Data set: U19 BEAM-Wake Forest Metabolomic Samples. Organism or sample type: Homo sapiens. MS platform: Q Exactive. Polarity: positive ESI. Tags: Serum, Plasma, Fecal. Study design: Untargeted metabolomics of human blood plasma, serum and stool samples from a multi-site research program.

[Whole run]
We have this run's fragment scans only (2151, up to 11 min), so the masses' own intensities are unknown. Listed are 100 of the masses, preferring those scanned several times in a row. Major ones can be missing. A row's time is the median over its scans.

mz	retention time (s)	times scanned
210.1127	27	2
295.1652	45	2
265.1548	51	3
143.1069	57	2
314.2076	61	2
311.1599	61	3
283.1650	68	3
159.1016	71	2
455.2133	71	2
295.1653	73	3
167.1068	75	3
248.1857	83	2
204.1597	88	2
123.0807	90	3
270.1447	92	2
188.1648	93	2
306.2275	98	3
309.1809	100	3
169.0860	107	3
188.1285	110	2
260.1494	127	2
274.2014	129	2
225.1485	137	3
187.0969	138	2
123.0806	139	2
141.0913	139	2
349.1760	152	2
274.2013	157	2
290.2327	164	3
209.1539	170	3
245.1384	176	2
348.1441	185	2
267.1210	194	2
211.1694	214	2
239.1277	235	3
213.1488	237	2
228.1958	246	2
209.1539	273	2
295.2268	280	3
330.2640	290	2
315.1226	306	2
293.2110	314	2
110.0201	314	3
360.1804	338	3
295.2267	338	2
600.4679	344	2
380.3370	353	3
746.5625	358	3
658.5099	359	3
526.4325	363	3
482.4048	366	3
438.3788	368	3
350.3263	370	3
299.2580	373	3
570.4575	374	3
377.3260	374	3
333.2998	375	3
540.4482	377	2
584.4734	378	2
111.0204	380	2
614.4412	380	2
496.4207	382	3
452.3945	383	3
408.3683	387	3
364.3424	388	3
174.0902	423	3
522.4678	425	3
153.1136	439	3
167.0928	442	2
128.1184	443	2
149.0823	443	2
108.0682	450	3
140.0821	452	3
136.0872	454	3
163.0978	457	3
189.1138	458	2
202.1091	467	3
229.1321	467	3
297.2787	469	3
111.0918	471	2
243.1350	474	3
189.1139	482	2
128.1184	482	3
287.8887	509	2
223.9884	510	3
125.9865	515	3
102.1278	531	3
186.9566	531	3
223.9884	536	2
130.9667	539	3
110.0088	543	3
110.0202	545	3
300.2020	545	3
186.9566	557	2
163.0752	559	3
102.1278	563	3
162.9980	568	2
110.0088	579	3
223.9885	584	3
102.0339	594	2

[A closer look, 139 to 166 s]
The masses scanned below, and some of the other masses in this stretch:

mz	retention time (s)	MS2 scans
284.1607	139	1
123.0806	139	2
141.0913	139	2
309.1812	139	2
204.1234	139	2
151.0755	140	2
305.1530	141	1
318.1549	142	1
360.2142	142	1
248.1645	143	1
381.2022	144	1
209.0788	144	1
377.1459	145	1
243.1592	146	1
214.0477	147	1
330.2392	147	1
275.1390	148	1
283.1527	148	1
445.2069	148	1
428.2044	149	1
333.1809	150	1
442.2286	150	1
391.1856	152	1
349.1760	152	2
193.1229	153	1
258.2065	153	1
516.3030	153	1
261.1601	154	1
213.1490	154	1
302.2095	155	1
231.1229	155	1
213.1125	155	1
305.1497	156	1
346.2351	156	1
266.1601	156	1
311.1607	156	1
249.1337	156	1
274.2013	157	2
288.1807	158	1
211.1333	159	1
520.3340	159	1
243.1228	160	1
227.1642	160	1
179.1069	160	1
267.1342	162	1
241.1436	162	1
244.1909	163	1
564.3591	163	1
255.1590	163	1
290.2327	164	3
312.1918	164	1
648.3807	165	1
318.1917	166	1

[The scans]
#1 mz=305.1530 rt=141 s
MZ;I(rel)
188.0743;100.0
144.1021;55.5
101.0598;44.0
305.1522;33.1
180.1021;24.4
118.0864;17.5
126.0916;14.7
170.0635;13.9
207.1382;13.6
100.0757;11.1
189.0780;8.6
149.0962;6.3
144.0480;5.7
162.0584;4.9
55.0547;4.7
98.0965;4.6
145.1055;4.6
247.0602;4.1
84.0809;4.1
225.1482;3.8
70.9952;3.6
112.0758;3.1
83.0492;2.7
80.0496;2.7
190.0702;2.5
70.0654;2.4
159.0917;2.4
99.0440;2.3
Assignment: Likely formula C13H24N2O4S ([M+H]+, ion C13H25N2O4S+).
Peak assignments: 55.0547 C4H7+; 84.0809 C5H10N+; 98.0965 C6H12N+; 100.0757 C5H10NO+; 101.0598 C5H9O2+; 118.0864 C5H12NO2+; 126.0916 C7H12NO+; 144.0480 C6H10NOS+; 144.1021 C7H14NO2+; 149.0962 C10H13O+; 162.0584 C6H12NO2S+; 170.0635 C8H12NOS+; 180.1021 C10H14NO2+; 188.0743 C8H14NO2S+; 207.1382 C13H19O2+; 305.1522 C13H25N2O4S+ (precursor)

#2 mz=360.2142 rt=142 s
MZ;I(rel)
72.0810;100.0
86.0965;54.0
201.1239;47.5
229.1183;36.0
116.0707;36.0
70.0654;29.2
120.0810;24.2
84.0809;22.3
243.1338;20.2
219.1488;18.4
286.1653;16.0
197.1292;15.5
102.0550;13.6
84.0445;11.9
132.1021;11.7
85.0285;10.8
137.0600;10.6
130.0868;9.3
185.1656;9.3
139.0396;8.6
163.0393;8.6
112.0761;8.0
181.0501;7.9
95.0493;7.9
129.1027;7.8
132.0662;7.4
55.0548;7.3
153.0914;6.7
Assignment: Likely formula C16H29N3O6 ([M+H]+, ion C16H30N3O6+).
Peak assignments: 55.0548 C4H7+; 70.0654 C4H8N+; 72.0810 C4H10N+; 84.0445 C4H6NO+; 84.0809 C5H10N+; 85.0285 C4H5O2+; 86.0965 C5H12N+; 95.0493 C6H7O+; 102.0550 C4H8NO2+; 112.0761 C6H10NO+; 116.0707 C5H10NO2+; 120.0810 C8H10N+; 129.1027 C6H13N2O+; 130.0868 C6H12NO2+; 132.0662 C5H10NO3+; 132.1021 C6H14NO2+; 137.0600 C8H9O2+; 139.0396 C7H7O3+; 153.0914 C9H13O2+; 163.0393 C9H7O3+; 181.0501 C9H9O4+; 185.1656 C10H21N2O+; 197.1292 C10H17N2O2+; 201.1239 C9H17N2O3+; 219.1488 C13H19N2O+; 229.1183 C10H17N2O4+; 243.1338 C11H19N2O4+; 286.1653 C14H24NO5+

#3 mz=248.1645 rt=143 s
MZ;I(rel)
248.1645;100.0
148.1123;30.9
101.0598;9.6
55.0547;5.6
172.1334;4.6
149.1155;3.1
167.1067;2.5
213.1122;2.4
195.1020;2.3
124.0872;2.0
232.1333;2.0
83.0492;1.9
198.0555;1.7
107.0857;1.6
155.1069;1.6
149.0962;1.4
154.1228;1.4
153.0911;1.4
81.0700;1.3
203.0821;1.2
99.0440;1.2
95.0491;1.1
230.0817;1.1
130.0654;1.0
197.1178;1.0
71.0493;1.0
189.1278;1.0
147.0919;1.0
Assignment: Ion formula C15H22NO2+; adduct and structure open.
Peak assignments: 55.0547 C4H7+; 81.0700 C6H9+; 83.0492 C5H7O+; 101.0598 C5H9O2+; 107.0857 C8H11+; 148.1123 C10H14N+; 149.0962 C10H13O+; 153.0911 C9H13O2+; 154.1228 C9H16NO+; 155.1069 C9H15O2+; 167.1067 C10H15O2+; 172.1334 C9H18NO2+; 232.1333 C14H18NO2+; 248.1645 C15H22NO2+ (precursor)

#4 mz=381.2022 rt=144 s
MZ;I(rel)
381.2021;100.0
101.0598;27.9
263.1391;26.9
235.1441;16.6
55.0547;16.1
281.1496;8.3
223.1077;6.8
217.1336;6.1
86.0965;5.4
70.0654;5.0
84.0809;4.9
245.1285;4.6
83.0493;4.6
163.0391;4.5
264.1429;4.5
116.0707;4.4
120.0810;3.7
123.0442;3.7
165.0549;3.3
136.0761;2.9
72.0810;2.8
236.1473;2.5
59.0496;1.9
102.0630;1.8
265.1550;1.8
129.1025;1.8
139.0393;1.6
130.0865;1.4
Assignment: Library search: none. Candidate ion formulas, none certain: C19H29N2O6+ 0.72. The first would be C19H28N2O6 as [M+H]+. Under C19H29N2O6+: assigned product ions: 281.1496 C14H21N2O4+, 265.1550 C14H21N2O3+, 263.1391 C14H19N2O3+, 245.1285 C14H17N2O2+, 235.1441 C13H19N2O2+, 223.1077 C11H15N2O3+, 217.1336 C13H17N2O+, 165.0549 C9H9O3+, 163.0391 C9H7O3+, 139.0393 C7H7O3+, 136.0761 C8H10NO+, 130.0865 C6H12NO2+, 129.1025 C6H13N2O+, 123.0442 C7H7O2+, 120.0810 C8H10N+, 116.0707 C5H10NO2+, 101.0598 C5H9O2+, 86.0965 C5H12N+, 84.0809 C5H10N+, 83.0493 C5H7O+, 72.0810 C4H10N+, 70.0654 C4H8N+, 59.0496 C3H7O+, 55.0547 C4H7+. Mass differences fit C6H10O4 to 235.1441.

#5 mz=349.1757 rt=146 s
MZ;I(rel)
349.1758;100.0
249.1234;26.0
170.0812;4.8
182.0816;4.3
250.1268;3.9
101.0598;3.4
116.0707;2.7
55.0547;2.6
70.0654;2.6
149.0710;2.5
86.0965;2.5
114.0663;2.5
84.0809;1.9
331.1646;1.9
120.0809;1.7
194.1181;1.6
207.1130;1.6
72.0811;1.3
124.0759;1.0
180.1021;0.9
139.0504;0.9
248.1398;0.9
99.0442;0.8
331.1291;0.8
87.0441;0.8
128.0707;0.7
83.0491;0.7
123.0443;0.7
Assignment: Best ion formula, uncertain: C18H25N2O5+.
Peak assignments: 55.0547 C4H7+; 70.0654 C4H8N+; 72.0811 C4H10N+; 84.0809 C5H10N+; 86.0965 C5H12N+; 101.0598 C5H9O2+; 116.0707 C5H10NO2+; 120.0809 C8H10N+; 149.0710 C8H9N2O+; 170.0812 C8H12NO3+; 182.0816 C9H12NO3+; 194.1181 C11H16NO2+; 207.1130 C11H15N2O2+; 249.1234 C13H17N2O3+; 331.1646 C18H23N2O4+; 349.1758 C18H25N2O5+ (precursor)

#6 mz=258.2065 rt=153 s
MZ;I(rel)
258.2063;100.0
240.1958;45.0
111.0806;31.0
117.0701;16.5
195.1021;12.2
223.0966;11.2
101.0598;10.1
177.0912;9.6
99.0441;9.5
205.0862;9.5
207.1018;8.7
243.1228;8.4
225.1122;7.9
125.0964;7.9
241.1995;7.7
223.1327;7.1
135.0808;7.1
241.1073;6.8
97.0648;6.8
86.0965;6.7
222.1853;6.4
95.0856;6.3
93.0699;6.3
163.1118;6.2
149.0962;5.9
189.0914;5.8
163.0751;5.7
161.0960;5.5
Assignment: Likely formula C14H27NO3 ([M+H]+, ion C14H28NO3+).
Peak assignments: 86.0965 C5H12N+; 93.0699 C7H9+; 95.0856 C7H11+; 97.0648 C6H9O+; 99.0441 C5H7O2+; 101.0598 C5H9O2+; 111.0806 C7H11O+; 117.0701 C9H9+; 125.0964 C8H13O+; 135.0808 C9H11O+; 163.1118 C11H15O+; 222.1853 C14H24NO+; 240.1958 C14H26NO2+; 258.2063 C14H28NO3+ (precursor)
Chance of each structure for C14H27NO3 [M+H]+: CC1NC(CCCCCCCC(=O)O)CCC1O (0.12); other (0.88)

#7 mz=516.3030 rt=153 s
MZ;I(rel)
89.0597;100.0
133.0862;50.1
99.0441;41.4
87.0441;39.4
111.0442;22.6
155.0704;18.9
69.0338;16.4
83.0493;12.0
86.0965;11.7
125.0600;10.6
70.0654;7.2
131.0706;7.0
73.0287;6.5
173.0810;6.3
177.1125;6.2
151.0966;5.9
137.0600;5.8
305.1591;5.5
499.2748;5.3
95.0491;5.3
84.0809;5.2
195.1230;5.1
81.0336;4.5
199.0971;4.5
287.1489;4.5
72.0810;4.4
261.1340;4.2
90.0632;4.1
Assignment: Best ion formula, uncertain: C22H46NO12+.
Peak assignments: 69.0338 C4H5O+; 73.0287 C3H5O2+; 81.0336 C5H5O+; 83.0493 C5H7O+; 87.0441 C4H7O2+; 89.0597 C4H9O2+; 95.0491 C6H7O+; 99.0441 C5H7O2+; 111.0442 C6H7O2+; 125.0600 C7H9O2+; 131.0706 C6H11O3+; 133.0862 C6H13O3+; 137.0600 C8H9O2+; 151.0966 C6H15O4+; 155.0704 C8H11O3+; 173.0810 C8H13O4+; 177.1125 C8H17O4+; 195.1230 C8H19O5+; 199.0971 C10H15O4+; 261.1340 C12H21O6+; 499.2748 C22H43O12+
Chance of each structure for C22H42O12 [M+NH4]+: OCCOCCOCCOCCOC1COC2C(OCCOCCOCCOCCO)COC12 (0.28); O=C(CCCCC(=O)OCCOCCOCCOCCO)OCCOCCOCCOCCO (0.06); OCCOCCOCCOCCOCCOC1COC2C(OCCOCCOCCO)COC12 (in silico) (0.03); other (0.63)

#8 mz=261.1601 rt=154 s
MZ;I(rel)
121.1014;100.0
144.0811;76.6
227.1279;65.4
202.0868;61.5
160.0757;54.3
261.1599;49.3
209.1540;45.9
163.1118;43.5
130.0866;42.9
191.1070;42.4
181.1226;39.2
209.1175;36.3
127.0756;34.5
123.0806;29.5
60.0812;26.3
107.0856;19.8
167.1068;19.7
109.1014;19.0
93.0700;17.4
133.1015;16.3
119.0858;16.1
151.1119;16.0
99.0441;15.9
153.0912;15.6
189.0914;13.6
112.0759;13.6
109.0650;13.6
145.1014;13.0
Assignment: Tentatively COC(=O)C(Cc1c[nH]c2ccccc12)[N+](C)(C)C (C15H21N2O2, [M]+). This scan alone may not settle the call.
Peak assignments: 60.0812 C3H10N+; 93.0700 C7H9+; 99.0441 C5H7O2+; 107.0856 C8H11+; 109.0650 C7H9O+; 109.1014 C8H13+; 112.0759 C6H10NO+; 119.0858 C9H11+; 121.1014 C9H13+; 123.0806 C8H11O+; 127.0756 C7H11O2+; 130.0866 C6H12NO2+; 133.1015 C10H13+; 144.0811 C10H10N+; 145.1014 C11H13+; 151.1119 C10H15O+; 153.0912 C9H13O2+; 160.0757 C10H10NO+; 163.1118 C11H15O+; 167.1068 C10H15O2+; 181.1226 C11H17O2+; 189.0914 C12H13O2+; 191.1070 C12H15O2+; 202.0868 C12H12NO2+; 261.1599 C15H21N2O2+ (precursor)
Chance of each structure for C15H21N2O2 [M]+: COC(=O)C(Cc1c[nH]c2ccccc12)[N+](C)(C)C (0.51); other (0.49)

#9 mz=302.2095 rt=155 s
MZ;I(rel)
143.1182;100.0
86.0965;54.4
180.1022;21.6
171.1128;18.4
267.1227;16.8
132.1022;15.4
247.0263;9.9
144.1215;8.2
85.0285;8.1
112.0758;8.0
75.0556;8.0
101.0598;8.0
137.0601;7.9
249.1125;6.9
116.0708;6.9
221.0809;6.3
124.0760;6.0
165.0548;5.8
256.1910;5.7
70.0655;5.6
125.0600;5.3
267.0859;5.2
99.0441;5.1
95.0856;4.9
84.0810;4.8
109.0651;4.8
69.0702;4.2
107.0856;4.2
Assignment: Best ion formula, uncertain: C14H28N3O4+.
Peak assignments: 69.0702 C5H9+; 70.0655 C4H8N+; 75.0556 C2H7N2O+; 84.0810 C5H10N+; 85.0285 C4H5O2+; 86.0965 C5H12N+; 95.0856 C7H11+; 99.0441 C5H7O2+; 101.0598 C5H9O2+; 107.0856 C8H11+; 109.0651 C7H9O+; 112.0758 C6H10NO+; 116.0708 C5H10NO2+; 124.0760 C7H10NO+; 125.0600 C7H9O2+; 132.1022 C6H14NO2+; 137.0601 C8H9O2+; 143.1182 C7H15N2O+; 165.0548 C9H9O3+; 171.1128 C8H15N2O2+

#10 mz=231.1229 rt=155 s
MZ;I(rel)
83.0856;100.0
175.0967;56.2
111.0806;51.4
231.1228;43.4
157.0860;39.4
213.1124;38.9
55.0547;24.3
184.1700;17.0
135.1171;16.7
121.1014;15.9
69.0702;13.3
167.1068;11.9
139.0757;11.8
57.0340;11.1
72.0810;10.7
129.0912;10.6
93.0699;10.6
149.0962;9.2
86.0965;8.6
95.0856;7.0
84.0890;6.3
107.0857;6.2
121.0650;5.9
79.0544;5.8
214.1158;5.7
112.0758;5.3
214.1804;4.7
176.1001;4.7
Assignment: Likely formula C11H18O5 ([M+H]+, ion C11H19O5+).
Peak assignments: 55.0547 C4H7+; 57.0340 C3H5O+; 69.0702 C5H9+; 79.0544 C6H7+; 83.0856 C6H11+; 93.0699 C7H9+; 95.0856 C7H11+; 107.0857 C8H11+; 111.0806 C7H11O+; 121.0650 C8H9O+; 121.1014 C9H13+; 129.0912 C7H13O2+; 135.1171 C10H15+; 139.0757 C8H11O2+; 149.0962 C10H13O+; 157.0860 C8H13O3+; 167.1068 C10H15O2+; 175.0967 C8H15O4+; 213.1124 C11H17O4+; 231.1228 C11H19O5+ (precursor)
Chance of each structure for C11H18O5 [M+H]+: 8-(oxiran-2-ylmethoxy)-8-oxooctanoic acid, O=C(O)CCCCCCC(=O)OCC1CO1 (0.28); other (0.72)

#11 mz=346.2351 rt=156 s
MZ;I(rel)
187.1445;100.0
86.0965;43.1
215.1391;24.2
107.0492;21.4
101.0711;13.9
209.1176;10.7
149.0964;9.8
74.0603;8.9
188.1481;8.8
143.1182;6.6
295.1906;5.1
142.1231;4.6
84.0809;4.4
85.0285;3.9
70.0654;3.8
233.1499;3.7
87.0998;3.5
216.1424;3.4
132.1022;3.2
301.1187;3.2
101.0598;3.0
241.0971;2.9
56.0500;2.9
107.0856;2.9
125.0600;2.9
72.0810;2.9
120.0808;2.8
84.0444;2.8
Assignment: Likely formula C16H31N3O5 ([M+H]+, ion C16H32N3O5+). Likely class: Polypeptides.
Peak assignments: 74.0603 C3H8NO+; 84.0809 C5H10N+; 86.0965 C5H12N+; 101.0711 C4H9N2O+; 107.0492 C7H7O+; 142.1231 C8H16NO+; 143.1182 C7H15N2O+; 149.0964 C10H13O+; 187.1445 C9H19N2O2+; 215.1391 C10H19N2O3+

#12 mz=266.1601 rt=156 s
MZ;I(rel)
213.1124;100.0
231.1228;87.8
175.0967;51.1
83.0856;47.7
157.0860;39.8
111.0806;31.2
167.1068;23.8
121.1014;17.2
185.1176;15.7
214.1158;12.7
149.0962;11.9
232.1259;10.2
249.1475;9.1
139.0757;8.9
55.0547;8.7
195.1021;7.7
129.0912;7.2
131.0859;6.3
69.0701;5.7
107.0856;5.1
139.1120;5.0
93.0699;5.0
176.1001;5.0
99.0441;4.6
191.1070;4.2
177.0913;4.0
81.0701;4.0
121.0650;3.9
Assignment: A weak lead: MG 8:1;O2, C11H20O6, [M+NH4]+.
Peak assignments: 55.0547 C4H7+; 69.0701 C5H9+; 81.0701 C6H9+; 83.0856 C6H11+; 93.0699 C7H9+; 99.0441 C5H7O2+; 107.0856 C8H11+; 111.0806 C7H11O+; 121.1014 C9H13+; 129.0912 C7H13O2+; 131.0859 C10H11+; 139.0757 C8H11O2+; 139.1120 C9H15O+; 149.0962 C10H13O+; 157.0860 C8H13O3+; 167.1068 C10H15O2+; 175.0967 C8H15O4+; 177.0913 C11H13O2+; 185.1176 C10H17O3+; 195.1021 C11H15O3+; 213.1124 C11H17O4+; 231.1228 C11H19O5+

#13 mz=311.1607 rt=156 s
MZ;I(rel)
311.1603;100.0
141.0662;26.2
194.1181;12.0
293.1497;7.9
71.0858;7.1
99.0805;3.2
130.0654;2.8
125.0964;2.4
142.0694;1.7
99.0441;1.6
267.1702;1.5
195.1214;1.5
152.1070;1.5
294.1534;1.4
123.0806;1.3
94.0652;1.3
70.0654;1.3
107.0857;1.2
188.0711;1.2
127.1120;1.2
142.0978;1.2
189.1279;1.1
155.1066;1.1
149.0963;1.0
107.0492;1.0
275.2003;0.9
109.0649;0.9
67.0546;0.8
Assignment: Best formula C15H22N2O5 as [M+H]+; not identified further.
Peak assignments: 70.0654 C4H8N+; 71.0858 C5H11+; 94.0652 C6H8N+; 99.0441 C5H7O2+; 99.0805 C6H11O+; 107.0857 C8H11+; 123.0806 C8H11O+; 125.0964 C8H13O+; 127.1120 C8H15O+; 130.0654 C9H8N+; 141.0662 C6H9N2O2+; 152.1070 C9H14NO+; 155.1066 C9H15O2+; 189.1279 C13H17O+; 194.1181 C11H16NO2+; 267.1702 C14H23N2O3+; 293.1497 C15H21N2O4+; 311.1603 C15H23N2O5+ (precursor)

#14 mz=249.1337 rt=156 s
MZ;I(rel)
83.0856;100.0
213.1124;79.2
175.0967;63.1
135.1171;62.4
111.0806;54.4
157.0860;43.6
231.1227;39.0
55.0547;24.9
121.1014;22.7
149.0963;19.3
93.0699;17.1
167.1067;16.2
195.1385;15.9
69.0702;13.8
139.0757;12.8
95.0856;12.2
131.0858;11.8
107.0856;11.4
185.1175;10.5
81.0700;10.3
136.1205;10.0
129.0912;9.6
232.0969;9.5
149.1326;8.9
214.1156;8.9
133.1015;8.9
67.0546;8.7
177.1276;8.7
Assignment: Elutes with scan 12, and the two masses fit one molecule, C11H20O6, as [M+NH4]+ there and [M+H]+ here. A weak lead: MG 8:1;O2, C11H20O6, [M+H]+.
Peak assignments: 55.0547 C4H7+; 67.0546 C5H7+; 69.0702 C5H9+; 81.0700 C6H9+; 83.0856 C6H11+; 93.0699 C7H9+; 95.0856 C7H11+; 107.0856 C8H11+; 111.0806 C7H11O+; 121.1014 C9H13+; 129.0912 C7H13O2+; 131.0858 C10H11+; 133.1015 C10H13+; 135.1171 C10H15+; 139.0757 C8H11O2+; 149.0963 C10H13O+; 157.0860 C8H13O3+; 167.1067 C10H15O2+; 175.0967 C8H15O4+; 185.1175 C10H17O3+; 213.1124 C11H17O4+; 231.1227 C11H19O5+

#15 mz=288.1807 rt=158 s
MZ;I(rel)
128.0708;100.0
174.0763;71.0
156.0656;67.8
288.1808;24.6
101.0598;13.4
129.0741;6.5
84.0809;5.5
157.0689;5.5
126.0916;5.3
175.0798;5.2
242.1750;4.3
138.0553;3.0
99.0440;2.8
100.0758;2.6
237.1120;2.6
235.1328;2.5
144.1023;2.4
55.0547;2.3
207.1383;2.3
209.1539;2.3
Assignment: Likely formula C14H25NO5 ([M+H]+, ion C14H26NO5+). Likely class: Carboxylic acids and derivatives.
Peak assignments: 84.0809 C5H10N+; 101.0598 C5H9O2+; 126.0916 C7H12NO+; 128.0708 C6H10NO2+; 156.0656 C7H10NO3+; 174.0763 C7H12NO4+; 242.1750 C13H24NO3+; 288.1808 C14H26NO5+ (precursor)

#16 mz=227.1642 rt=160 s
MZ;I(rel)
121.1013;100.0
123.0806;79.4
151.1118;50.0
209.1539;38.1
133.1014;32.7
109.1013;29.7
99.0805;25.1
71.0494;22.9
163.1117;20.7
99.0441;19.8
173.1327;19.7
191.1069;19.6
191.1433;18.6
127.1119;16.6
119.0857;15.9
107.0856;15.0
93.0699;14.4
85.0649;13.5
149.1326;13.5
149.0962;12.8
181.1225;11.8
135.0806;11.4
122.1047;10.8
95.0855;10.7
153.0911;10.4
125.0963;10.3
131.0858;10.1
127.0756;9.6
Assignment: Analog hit: 7-methylidene-10-oxo-4-propan-2-ylundec-5-enoic acid | C=C(C=CC(CCC(=O)O)C(C)C)CCC(C)=O | [M+H]+ | delta -26.0157 | -C2H2. Ion C13H23O3+, neutral C13H22O3. The formula is firmer than the structure.
Peak assignments: 71.0494 C4H7O+; 85.0649 C5H9O+; 93.0699 C7H9+; 95.0855 C7H11+; 99.0441 C5H7O2+; 107.0856 C8H11+; 109.1013 C8H13+; 119.0857 C9H11+; 121.1013 C9H13+; 123.0806 C8H11O+; 127.0756 C7H11O2+; 127.1119 C8H15O+; 131.0858 C10H11+; 133.1014 C10H13+; 149.0962 C10H13O+; 149.1326 C11H17+; 151.1118 C10H15O+; 153.0911 C9H13O2+; 163.1117 C11H15O+; 173.1327 C13H17+; 191.1433 C13H19O+; 209.1539 C13H21O2+

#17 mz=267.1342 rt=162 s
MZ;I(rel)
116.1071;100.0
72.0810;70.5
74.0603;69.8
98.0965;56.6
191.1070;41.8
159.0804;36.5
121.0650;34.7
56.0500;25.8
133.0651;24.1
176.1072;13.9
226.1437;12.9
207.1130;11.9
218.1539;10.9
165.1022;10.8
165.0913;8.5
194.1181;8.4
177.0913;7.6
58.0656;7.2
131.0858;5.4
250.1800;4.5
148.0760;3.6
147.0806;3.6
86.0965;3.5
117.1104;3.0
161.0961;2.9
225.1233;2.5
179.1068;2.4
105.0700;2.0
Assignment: Best ion formula, uncertain: C13H19N2O4+.
Peak assignments: 56.0500 C3H6N+; 58.0656 C3H8N+; 72.0810 C4H10N+; 74.0603 C3H8NO+; 98.0965 C6H12N+; 116.1071 C6H14NO+; 121.0650 C8H9O+; 131.0858 C10H11+; 133.0651 C9H9O+; 159.0804 C11H11O+; 165.0913 C10H13O2+; 165.1022 C9H13N2O+; 176.1072 C11H14NO+; 177.0913 C11H13O2+; 191.1070 C12H15O2+; 194.1181 C11H16NO2+; 207.1130 C11H15N2O2+

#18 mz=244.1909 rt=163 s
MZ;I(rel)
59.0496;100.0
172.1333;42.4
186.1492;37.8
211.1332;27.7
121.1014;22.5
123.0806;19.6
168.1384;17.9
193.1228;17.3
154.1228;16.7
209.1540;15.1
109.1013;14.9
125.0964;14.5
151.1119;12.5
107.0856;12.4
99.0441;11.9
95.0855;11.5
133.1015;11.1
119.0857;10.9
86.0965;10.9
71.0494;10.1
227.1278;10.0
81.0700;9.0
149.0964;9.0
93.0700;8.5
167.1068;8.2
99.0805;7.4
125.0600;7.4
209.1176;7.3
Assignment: Elutes with scan 16, and together they fit one molecule, C13H22O3, as [M+H]+ there and [M+NH4]+ here. The ion is then C13H26NO3+.
Peak assignments: 59.0496 C3H7O+; 71.0494 C4H7O+; 81.0700 C6H9+; 93.0700 C7H9+; 95.0855 C7H11+; 99.0441 C5H7O2+; 99.0805 C6H11O+; 107.0856 C8H11+; 109.1013 C8H13+; 119.0857 C9H11+; 121.1014 C9H13+; 123.0806 C8H11O+; 125.0600 C7H9O2+; 125.0964 C8H13O+; 133.1015 C10H13+; 149.0964 C10H13O+; 151.1119 C10H15O+; 154.1228 C9H16NO+; 167.1068 C10H15O2+; 168.1384 C10H18NO+; 172.1333 C9H18NO2+; 186.1492 C10H20NO2+; 209.1540 C13H21O2+

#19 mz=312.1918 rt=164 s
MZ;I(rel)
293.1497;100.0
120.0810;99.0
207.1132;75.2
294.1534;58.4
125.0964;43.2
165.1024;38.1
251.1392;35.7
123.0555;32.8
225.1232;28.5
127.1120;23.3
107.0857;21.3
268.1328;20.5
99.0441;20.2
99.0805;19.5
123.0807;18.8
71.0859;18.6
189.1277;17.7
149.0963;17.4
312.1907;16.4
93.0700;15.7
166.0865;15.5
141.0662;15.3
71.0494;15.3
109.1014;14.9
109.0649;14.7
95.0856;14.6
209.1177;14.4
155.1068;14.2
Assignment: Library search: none. Candidate ion formulas, none certain: C15H26N3O4+ 0.30. Fragments with one fitting formula: 166.0865 C9H12NO2+, 165.1024 C9H13N2O+, 155.1068 C9H15O2+, 149.0963 C10H13O+, 141.0662 C6H9N2O2+, 127.1120 C8H15O+, 125.0964 C8H13O+, 123.0807 C8H11O+, 123.0555 C6H7N2O+, 120.0810 C8H10N+, 109.1014 C8H13+, 109.0649 C7H9O+, 107.0857 C8H11+, 99.0805 C6H11O+, 99.0441 C5H7O2+, 95.0856 C7H11+, 93.0700 C7H9+, 71.0859 C5H11+, 71.0494 C4H7O+. Often a marker: 120.0810 (phenylalanine immonium); isomers are possible.

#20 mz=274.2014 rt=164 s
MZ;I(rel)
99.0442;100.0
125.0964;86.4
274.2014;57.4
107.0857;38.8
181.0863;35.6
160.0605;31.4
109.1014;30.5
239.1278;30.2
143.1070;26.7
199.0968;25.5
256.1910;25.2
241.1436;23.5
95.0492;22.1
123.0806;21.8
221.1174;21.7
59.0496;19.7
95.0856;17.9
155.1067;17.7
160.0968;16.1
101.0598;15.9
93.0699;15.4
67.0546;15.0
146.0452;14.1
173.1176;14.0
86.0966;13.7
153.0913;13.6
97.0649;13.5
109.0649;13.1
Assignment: Best ion formula, uncertain: C14H28NO4+.
Peak assignments: 59.0496 C3H7O+; 67.0546 C5H7+; 93.0699 C7H9+; 95.0492 C6H7O+; 95.0856 C7H11+; 97.0649 C6H9O+; 99.0442 C5H7O2+; 101.0598 C5H9O2+; 107.0857 C8H11+; 109.0649 C7H9O+; 109.1014 C8H13+; 123.0806 C8H11O+; 125.0964 C8H13O+; 143.1070 C8H15O2+; 155.1067 C9H15O2+; 160.0605 C6H10NO4+; 160.0968 C7H14NO3+; 173.1176 C9H17O3+; 256.1910 C14H26NO3+; 274.2014 C14H28NO4+ (precursor)

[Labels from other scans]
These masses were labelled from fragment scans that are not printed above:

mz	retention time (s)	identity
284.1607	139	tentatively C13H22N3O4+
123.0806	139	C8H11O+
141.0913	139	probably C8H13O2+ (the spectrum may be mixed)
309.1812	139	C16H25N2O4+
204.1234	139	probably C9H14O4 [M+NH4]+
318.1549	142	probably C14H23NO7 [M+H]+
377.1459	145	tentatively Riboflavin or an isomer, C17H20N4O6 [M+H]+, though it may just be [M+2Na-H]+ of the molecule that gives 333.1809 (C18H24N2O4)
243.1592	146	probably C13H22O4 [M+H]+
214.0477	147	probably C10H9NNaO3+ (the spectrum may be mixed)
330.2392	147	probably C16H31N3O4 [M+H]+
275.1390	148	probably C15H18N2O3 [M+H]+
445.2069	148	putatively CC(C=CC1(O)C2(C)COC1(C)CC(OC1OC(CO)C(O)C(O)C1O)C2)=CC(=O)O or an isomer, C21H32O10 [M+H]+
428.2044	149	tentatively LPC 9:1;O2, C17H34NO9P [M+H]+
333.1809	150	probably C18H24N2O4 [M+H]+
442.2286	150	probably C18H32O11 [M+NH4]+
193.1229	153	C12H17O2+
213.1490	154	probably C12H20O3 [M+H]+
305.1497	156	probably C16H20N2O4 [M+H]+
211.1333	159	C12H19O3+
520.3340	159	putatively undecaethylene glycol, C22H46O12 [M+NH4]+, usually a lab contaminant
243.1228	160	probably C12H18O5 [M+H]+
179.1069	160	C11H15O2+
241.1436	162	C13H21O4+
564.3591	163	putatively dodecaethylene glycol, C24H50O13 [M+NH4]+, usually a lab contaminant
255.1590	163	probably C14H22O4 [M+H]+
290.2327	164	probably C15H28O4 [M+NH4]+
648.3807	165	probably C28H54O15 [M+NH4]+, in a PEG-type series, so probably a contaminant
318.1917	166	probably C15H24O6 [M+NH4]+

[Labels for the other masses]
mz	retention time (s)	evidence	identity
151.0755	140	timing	probably [M+H-2H2O]+ of the molecule that gives 204.1234 (C9H14O4)
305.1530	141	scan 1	probably C13H24N2O4S [M+H]+
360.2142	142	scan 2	probably C16H29N3O6 [M+H]+
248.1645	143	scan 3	C15H22NO2+
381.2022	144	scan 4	unassigned
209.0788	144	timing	probably [M+Na]+ of the molecule that gives 204.1234 (C9H14O4)
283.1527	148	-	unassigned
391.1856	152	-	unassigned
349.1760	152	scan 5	tentatively C18H25N2O5+
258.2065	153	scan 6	probably C14H27NO3 [M+H]+
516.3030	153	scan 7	tentatively C22H46NO12+, in a PEG-type series, so probably a contaminant
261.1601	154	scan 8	tentatively COC(=O)C(Cc1c[nH]c2ccccc12)[N+](C)(C)C, C15H21N2O2 [M]+
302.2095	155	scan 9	tentatively C14H28N3O4+
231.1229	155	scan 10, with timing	probably [M+H-H2O]+ of the molecule that gives 249.1337 (tentatively MG 8:1;O2)
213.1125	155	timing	probably [M+H-2H2O]+ of the molecule that gives 249.1337 (tentatively MG 8:1;O2)
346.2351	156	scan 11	probably C16H31N3O5 [M+H]+
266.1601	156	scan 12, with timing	probably [M+NH4]+ of the molecule that gives 249.1337 (tentatively MG 8:1;O2)
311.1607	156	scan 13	probably C15H22N2O5 [M+H]+
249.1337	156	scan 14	tentatively MG 8:1;O2, C11H20O6 [M+H]+
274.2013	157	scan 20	tentatively C14H28NO4+
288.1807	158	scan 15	probably C14H25NO5 [M+H]+
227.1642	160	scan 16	probably C13H22O3 [M+H]+
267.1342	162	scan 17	tentatively C13H19N2O4+
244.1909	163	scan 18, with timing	probably [M+NH4]+ of the molecule that gives 227.1642 (C13H22O3)
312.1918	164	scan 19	unassigned

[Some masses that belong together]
- At 139 s, 3 masses probably come from one molecule, C9H14O4: 204.1234 [M+NH4]+, 209.0788 [M+Na]+ and 151.0755 [M+H-2H2O]+.
- At 156 s, 4 masses probably come from one molecule, tentatively MG 8:1;O2 (C11H20O6): 249.1337 [M+H]+, 266.1601 [M+NH4]+, 231.1229 [M+H-H2O]+ and 213.1125 [M+H-2H2O]+.
- At 160 s, 2 masses probably come from one molecule, C13H22O3: 227.1642 [M+H]+ and 244.1909 [M+NH4]+.